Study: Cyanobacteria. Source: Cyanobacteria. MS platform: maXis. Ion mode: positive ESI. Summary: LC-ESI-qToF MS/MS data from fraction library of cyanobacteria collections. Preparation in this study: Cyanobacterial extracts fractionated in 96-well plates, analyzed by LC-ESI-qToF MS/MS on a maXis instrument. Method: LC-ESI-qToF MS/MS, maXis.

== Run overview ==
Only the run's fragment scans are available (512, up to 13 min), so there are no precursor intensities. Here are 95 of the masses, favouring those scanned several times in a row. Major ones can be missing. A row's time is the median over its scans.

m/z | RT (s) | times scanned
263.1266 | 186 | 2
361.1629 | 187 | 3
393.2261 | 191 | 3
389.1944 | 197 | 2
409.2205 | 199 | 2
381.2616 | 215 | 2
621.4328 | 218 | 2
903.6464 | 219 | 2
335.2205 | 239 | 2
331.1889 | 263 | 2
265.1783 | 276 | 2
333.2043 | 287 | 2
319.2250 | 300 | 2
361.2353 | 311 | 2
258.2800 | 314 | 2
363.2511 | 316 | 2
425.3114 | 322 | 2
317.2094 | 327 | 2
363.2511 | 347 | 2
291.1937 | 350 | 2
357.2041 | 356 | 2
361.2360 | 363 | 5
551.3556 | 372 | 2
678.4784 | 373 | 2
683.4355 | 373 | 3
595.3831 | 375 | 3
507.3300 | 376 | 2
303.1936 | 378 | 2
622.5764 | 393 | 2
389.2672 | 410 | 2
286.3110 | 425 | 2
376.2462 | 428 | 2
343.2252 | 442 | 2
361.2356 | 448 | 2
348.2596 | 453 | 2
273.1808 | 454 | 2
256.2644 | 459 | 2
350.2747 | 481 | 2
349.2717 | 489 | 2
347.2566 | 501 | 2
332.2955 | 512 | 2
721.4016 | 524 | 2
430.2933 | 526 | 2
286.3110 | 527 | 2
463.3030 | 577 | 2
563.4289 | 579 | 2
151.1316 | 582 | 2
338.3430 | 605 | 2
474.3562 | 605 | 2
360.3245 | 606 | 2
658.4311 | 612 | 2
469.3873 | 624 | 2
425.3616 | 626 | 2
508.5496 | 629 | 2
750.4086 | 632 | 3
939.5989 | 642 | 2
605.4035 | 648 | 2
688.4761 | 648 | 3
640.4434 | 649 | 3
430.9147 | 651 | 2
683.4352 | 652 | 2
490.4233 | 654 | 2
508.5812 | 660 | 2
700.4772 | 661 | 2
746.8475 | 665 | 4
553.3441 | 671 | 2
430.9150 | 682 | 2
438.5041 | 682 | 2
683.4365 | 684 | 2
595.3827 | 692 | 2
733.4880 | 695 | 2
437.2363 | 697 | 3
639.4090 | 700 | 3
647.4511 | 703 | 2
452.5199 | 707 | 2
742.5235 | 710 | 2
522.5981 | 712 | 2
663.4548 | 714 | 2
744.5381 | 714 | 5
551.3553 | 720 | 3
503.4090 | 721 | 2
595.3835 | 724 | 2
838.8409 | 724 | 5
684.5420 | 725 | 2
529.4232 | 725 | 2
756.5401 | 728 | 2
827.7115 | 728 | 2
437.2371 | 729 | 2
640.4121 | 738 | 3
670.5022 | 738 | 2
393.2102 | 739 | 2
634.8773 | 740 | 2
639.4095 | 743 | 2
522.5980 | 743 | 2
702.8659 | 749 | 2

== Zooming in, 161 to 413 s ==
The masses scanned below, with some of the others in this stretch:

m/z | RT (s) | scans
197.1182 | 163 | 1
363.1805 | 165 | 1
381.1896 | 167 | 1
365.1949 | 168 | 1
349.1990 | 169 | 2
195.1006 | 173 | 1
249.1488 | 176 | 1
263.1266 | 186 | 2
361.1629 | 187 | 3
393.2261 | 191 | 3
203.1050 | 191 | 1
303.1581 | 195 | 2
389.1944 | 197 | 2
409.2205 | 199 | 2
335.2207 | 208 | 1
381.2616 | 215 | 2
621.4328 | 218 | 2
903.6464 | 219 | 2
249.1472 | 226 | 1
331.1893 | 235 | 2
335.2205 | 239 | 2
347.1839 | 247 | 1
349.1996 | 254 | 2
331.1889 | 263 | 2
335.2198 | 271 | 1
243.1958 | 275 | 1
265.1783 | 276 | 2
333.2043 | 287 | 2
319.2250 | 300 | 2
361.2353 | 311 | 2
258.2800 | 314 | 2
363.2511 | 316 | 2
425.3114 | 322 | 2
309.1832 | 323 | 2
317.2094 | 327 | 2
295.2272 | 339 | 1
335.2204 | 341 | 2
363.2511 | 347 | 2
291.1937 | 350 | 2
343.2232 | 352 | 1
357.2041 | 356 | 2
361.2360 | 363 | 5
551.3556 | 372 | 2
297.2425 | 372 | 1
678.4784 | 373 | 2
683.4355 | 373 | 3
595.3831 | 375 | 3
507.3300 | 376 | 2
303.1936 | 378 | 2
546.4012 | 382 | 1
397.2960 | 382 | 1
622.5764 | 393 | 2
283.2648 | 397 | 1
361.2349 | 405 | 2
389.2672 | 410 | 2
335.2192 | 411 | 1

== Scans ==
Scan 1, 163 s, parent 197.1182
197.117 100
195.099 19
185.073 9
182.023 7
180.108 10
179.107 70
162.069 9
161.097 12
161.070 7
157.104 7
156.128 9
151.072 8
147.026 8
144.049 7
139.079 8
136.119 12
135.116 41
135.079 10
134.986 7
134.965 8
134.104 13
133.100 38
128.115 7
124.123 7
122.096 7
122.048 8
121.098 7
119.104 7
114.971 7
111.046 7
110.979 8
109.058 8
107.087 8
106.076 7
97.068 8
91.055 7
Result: [M+H]+ of C11H16O3; best candidate, uncertain: Loliolide, CC1(C)CC(O)CC2(C)OC(=O)C=C12.

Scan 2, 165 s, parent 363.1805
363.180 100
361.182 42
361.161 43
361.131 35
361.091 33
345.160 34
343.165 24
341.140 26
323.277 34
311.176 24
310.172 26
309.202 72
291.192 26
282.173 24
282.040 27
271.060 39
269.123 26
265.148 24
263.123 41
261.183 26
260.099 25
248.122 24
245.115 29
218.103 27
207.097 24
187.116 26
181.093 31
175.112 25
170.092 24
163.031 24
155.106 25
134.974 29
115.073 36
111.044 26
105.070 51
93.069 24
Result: Tentative composition C20H27O6+. Some main peaks are unassigned, so the spectrum may be mixed.

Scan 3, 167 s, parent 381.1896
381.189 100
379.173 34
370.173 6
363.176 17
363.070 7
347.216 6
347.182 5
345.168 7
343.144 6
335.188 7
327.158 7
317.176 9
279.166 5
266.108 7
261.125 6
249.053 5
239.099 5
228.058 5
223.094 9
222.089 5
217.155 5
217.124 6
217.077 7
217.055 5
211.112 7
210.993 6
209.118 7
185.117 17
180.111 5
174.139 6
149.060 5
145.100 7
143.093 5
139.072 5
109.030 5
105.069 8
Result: Tentative composition C20H29O7+.

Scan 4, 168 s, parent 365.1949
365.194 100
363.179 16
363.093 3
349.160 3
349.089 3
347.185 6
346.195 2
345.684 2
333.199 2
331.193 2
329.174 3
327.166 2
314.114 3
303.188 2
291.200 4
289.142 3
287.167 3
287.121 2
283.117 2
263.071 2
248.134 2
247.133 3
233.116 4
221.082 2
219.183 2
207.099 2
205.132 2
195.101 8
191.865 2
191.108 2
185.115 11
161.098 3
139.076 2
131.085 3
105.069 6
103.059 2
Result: Tentative composition C20H29O6+.

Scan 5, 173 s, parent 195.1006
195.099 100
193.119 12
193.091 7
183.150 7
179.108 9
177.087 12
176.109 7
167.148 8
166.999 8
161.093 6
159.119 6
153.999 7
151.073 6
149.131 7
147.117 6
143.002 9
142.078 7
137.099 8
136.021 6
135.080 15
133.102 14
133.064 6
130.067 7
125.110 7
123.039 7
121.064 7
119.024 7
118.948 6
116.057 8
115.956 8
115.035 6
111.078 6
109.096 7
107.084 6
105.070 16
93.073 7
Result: Tentative composition C11H15O3+.

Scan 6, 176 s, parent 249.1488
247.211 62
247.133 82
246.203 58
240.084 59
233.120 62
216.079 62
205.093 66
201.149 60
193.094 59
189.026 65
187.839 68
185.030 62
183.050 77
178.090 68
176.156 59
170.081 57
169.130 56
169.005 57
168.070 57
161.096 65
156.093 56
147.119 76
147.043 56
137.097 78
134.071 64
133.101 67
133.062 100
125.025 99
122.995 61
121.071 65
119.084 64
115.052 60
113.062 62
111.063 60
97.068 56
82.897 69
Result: Tentative composition C15H21O3+.

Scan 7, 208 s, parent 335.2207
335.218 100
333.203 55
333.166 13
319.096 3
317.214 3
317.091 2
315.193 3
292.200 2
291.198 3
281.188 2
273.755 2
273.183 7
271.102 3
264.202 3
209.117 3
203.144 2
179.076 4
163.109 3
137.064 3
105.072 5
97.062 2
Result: Tentative composition C20H31O4+.

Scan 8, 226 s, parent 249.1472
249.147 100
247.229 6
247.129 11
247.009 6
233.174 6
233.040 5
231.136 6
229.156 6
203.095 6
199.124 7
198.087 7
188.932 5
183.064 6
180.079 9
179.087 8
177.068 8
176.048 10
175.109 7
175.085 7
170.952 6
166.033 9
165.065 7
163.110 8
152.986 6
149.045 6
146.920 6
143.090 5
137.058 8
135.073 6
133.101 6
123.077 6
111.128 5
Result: Tentative composition C15H21O3+. A better scan would help confirm this.

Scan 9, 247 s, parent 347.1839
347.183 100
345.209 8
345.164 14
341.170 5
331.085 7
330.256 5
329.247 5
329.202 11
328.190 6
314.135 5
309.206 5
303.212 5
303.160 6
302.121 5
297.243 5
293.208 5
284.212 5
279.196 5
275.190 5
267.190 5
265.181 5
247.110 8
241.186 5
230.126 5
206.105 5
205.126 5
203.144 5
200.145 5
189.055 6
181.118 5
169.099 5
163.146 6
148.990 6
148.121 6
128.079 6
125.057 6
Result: Tentative composition C18H28NaO5+. The call may need more than this one scan.

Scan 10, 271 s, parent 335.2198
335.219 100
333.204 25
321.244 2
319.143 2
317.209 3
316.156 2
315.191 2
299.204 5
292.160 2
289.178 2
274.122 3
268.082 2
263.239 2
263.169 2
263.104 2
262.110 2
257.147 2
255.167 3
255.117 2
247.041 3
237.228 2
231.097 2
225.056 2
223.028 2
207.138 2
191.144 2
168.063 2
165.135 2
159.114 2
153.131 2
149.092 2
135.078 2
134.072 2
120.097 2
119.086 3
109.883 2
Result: Tentative composition C20H31O4+. A better scan would help confirm this.

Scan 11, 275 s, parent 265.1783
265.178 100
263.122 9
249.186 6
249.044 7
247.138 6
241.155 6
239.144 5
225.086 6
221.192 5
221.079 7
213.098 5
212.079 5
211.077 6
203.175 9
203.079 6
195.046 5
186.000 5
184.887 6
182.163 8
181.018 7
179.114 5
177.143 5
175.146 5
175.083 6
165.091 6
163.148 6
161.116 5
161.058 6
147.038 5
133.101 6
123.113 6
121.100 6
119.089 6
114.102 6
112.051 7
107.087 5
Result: Composition C14H26NaO3+; not identified further. Another ion of the same compound would help confirm this.

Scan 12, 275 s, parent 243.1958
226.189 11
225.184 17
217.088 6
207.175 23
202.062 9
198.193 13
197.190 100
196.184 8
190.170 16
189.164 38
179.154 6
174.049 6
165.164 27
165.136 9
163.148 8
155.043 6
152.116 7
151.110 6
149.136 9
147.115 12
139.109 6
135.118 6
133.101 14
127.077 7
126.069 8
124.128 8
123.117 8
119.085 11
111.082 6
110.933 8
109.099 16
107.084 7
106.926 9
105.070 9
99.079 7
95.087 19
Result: Likely formula C14H26O3 ([M+H]+, ion C14H27O3+). Confidence 0.95.
Peak assignments: m/z 95.087 C7H11+ (loss of C7H16O3); m/z 99.079 C6H11O+ (loss of C8H16O2); m/z 105.070 C8H9+; m/z 107.084 C8H11+; m/z 109.099 C8H13+ (loss of C6H14O3); m/z 111.082 C7H11O+ (loss of C7H16O2); m/z 119.085 C9H11+; m/z 123.117 C9H15+ (loss of C5H12O3); m/z 127.077 C7H11O2+ (loss of C7H16O); m/z 133.101 C10H13+; m/z 147.115 C11H15+; m/z 163.148 C12H19+; m/z 165.164 C12H21+ (loss of C2H6O3); m/z 189.164 C14H21+ (loss of 3 H2O); m/z 197.190 C13H25O+ (loss of CH2O2); m/z 207.175 C14H23O+ (loss of 2 H2O); m/z 225.184 C14H25O2+ (loss of H2O)
Ranked candidates for C14H26O3 [M+H]+: 5-oxotetradecanoic acid, CCCCCCCCCC(=O)CCCC(=O)O (28%); 6-Ketomyristic acid, CCCCCCCCC(=O)CCCCC(=O)O (3%); other (69%)

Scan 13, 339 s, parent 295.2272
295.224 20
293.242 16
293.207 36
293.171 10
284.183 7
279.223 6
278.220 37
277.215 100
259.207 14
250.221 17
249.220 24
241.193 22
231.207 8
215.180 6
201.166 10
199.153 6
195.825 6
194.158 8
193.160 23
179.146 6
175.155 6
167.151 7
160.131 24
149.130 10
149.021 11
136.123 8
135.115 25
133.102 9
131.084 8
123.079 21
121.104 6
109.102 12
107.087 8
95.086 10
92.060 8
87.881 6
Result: Composition C18H31O3+; not identified further. Confidence 0.99.
Peak assignments: m/z 95.086 C7H11+; m/z 107.087 C8H11+ (loss of C10H20O3); m/z 109.102 C8H13+ (loss of C10H18O3); m/z 123.079 C8H11O+ (loss of C10H20O2); m/z 131.084 C10H11+; m/z 133.102 C10H13+ (loss of C8H18O3); m/z 193.160 C13H21O+ (loss of C5H10O2); m/z 215.180 C16H23+; m/z 241.193 C18H25+ (loss of 3 H2O); m/z 249.220 C17H29O+ (loss of CH2O2); m/z 259.207 C18H27O+ (loss of 2 H2O); m/z 277.215 C18H29O2+ (loss of H2O); m/z 295.224 C18H31O3+ (precursor)

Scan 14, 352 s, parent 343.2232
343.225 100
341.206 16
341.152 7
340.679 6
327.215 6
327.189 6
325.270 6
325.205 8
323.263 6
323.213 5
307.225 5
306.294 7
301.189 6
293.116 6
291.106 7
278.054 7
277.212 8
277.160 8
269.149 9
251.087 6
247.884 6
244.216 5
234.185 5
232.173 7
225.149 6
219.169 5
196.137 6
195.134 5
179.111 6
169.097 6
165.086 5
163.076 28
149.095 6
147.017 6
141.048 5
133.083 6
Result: Tentative composition C20H32NaO3+. A better scan would help confirm this.

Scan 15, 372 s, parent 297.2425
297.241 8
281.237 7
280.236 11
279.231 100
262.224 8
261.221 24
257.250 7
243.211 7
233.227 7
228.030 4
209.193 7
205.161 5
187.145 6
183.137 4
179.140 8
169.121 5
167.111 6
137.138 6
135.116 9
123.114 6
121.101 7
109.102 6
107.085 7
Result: Composition C18H33O3+; not identified further. Confidence 1.00.
Peak assignments: m/z 107.085 C8H11+ (loss of C10H22O3); m/z 109.102 C8H13+ (loss of C10H20O3); m/z 121.101 C9H13+ (loss of C9H20O3); m/z 135.116 C10H15+ (loss of C8H18O3); m/z 169.121 C10H17O2+ (loss of C8H16O); m/z 183.137 C11H19O2+ (loss of C7H14O); m/z 233.227 C17H29+ (loss of CH2O2 + H2O); m/z 243.211 C18H27+ (loss of 3 H2O); m/z 261.221 C18H29O+ (loss of 2 H2O); m/z 279.231 C18H31O2+ (loss of H2O); m/z 297.241 C18H33O3+ (precursor)

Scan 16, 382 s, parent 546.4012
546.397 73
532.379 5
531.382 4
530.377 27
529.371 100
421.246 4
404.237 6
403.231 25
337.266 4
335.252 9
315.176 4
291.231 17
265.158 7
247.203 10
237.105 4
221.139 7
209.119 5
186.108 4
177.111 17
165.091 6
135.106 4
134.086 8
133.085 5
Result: Likely formula C29H52O8 ([M+NH4]+, ion C29H56NO8+). A better scan would help confirm this. Confidence 0.77.
Peak assignments: m/z 165.091 C10H13O2+; m/z 247.203 C17H27O+; m/z 265.158 C19H21O+; m/z 291.231 C19H31O2+; m/z 315.176 C16H27O6+; m/z 403.231 C20H35O8+ (loss of C9H21N); m/z 529.371 C29H53O8+ (loss of NH3); m/z 546.397 C29H56NO8+ (precursor)
Ranked candidates for C29H52O8 [M+NH4]+: CCCCCCC(C)(C)c1ccc(OCCOCCOCCOCCOCCOCCOCCO)cc1 (15%); CCCCCCCCCc1ccc(OCCOCCOCCOCCOCCOCCOCCO)cc1 (9%); other (76%)

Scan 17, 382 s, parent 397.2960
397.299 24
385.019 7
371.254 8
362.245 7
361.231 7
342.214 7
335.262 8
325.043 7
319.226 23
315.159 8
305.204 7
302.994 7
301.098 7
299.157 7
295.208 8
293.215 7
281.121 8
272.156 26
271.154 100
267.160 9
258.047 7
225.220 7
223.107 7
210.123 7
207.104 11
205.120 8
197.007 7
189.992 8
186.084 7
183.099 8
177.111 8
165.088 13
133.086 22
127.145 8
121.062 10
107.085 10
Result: Likely formula C23H40O5 ([M+H]+, ion C23H41O5+). A better scan would help confirm this. Confidence 0.86.
Peak assignments: m/z 107.085 C8H11+; m/z 205.120 C13H17O2+; m/z 225.220 C15H29O+ (loss of C8H12O4); m/z 267.160 C15H23O4+ (loss of C8H18O); m/z 271.154 C14H23O5+ (loss of C9H18); m/z 295.208 C21H27O+; m/z 319.226 C20H31O3+; m/z 397.299 C23H41O5+ (precursor)
Ranked candidates for C23H40O5 [M+H]+: CCCCCCC(C)(C)c1ccc(OCCOCCOCCOCCO)cc1 (31%); CCCC(C)(CC(C)C)c1ccc(OCCOCCOCCOCCO)cc1 (4%); CCC(C)CCC(CC)c1ccc(OCCOCCOCCOCCO)cc1 (3%); other (62%)

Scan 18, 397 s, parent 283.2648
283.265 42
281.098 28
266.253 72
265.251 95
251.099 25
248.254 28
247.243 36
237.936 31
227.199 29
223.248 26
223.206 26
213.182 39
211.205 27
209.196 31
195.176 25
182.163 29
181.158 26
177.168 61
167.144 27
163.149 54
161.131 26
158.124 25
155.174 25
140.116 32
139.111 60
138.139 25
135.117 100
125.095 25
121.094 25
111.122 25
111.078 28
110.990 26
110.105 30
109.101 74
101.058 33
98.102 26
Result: Composition C18H35O2+; not identified further. Some main peaks are unassigned, so the spectrum may be mixed.

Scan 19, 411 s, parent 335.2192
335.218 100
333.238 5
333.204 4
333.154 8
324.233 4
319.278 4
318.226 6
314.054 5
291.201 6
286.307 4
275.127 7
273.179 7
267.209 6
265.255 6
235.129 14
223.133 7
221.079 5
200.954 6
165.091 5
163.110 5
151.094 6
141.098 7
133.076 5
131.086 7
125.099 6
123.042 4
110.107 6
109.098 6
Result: Tentative composition C18H32NaO4+. Another ion of the same compound would help confirm this.

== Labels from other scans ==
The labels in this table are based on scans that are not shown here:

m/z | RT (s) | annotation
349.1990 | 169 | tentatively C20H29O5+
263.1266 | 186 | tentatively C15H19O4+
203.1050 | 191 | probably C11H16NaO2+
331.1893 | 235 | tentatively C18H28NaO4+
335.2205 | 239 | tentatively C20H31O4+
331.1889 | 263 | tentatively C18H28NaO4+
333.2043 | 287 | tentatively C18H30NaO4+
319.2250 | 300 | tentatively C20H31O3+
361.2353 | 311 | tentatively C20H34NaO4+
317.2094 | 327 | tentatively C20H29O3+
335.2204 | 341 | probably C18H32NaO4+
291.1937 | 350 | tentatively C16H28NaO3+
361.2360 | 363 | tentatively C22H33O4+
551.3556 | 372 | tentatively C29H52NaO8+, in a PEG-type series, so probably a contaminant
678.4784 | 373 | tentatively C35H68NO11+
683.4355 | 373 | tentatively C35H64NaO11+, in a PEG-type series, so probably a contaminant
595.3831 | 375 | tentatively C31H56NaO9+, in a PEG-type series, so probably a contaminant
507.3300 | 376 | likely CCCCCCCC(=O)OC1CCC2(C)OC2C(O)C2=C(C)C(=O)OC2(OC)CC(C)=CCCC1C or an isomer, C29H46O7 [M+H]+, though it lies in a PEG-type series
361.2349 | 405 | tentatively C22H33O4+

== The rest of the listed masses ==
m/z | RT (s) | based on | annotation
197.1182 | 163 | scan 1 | tentatively Loliolide, C11H16O3 [M+H]+
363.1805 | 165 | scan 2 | tentatively C20H27O6+ (the spectrum may be mixed)
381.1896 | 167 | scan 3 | tentatively C20H29O7+
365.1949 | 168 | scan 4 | tentatively C20H29O6+
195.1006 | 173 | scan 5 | tentatively C11H15O3+
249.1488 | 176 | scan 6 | tentatively C15H21O3+
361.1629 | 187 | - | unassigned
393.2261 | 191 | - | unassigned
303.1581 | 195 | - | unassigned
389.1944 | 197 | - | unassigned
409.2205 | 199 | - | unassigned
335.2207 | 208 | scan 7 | tentatively C20H31O4+
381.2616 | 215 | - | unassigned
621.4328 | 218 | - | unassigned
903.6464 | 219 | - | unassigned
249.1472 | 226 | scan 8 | tentatively C15H21O3+
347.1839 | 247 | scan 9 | tentatively C18H28NaO5+
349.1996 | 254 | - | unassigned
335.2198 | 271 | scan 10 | tentatively C20H31O4+
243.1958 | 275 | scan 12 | probably C14H26O3 [M+H]+
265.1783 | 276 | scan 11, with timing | probably [M+Na]+ of the molecule that gives 243.1958 (C14H26O3)
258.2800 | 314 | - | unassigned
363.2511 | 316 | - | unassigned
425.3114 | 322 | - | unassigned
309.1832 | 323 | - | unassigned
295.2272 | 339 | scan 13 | C18H31O3+
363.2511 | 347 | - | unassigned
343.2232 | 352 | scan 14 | tentatively C20H32NaO3+
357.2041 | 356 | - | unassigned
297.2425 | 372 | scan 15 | C18H33O3+
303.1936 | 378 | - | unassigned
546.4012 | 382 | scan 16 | probably C29H52O8 [M+NH4]+
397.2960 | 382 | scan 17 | probably C23H40O5 [M+H]+
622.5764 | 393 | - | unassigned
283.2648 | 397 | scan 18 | probably C18H35O2+ (the spectrum may be mixed)
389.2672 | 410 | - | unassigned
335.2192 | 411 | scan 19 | tentatively C18H32NaO4+

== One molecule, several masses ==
- At 275 s, 2 masses probably come from one molecule, C14H26O3: 243.1958 [M+H]+ and 265.1783 [M+Na]+.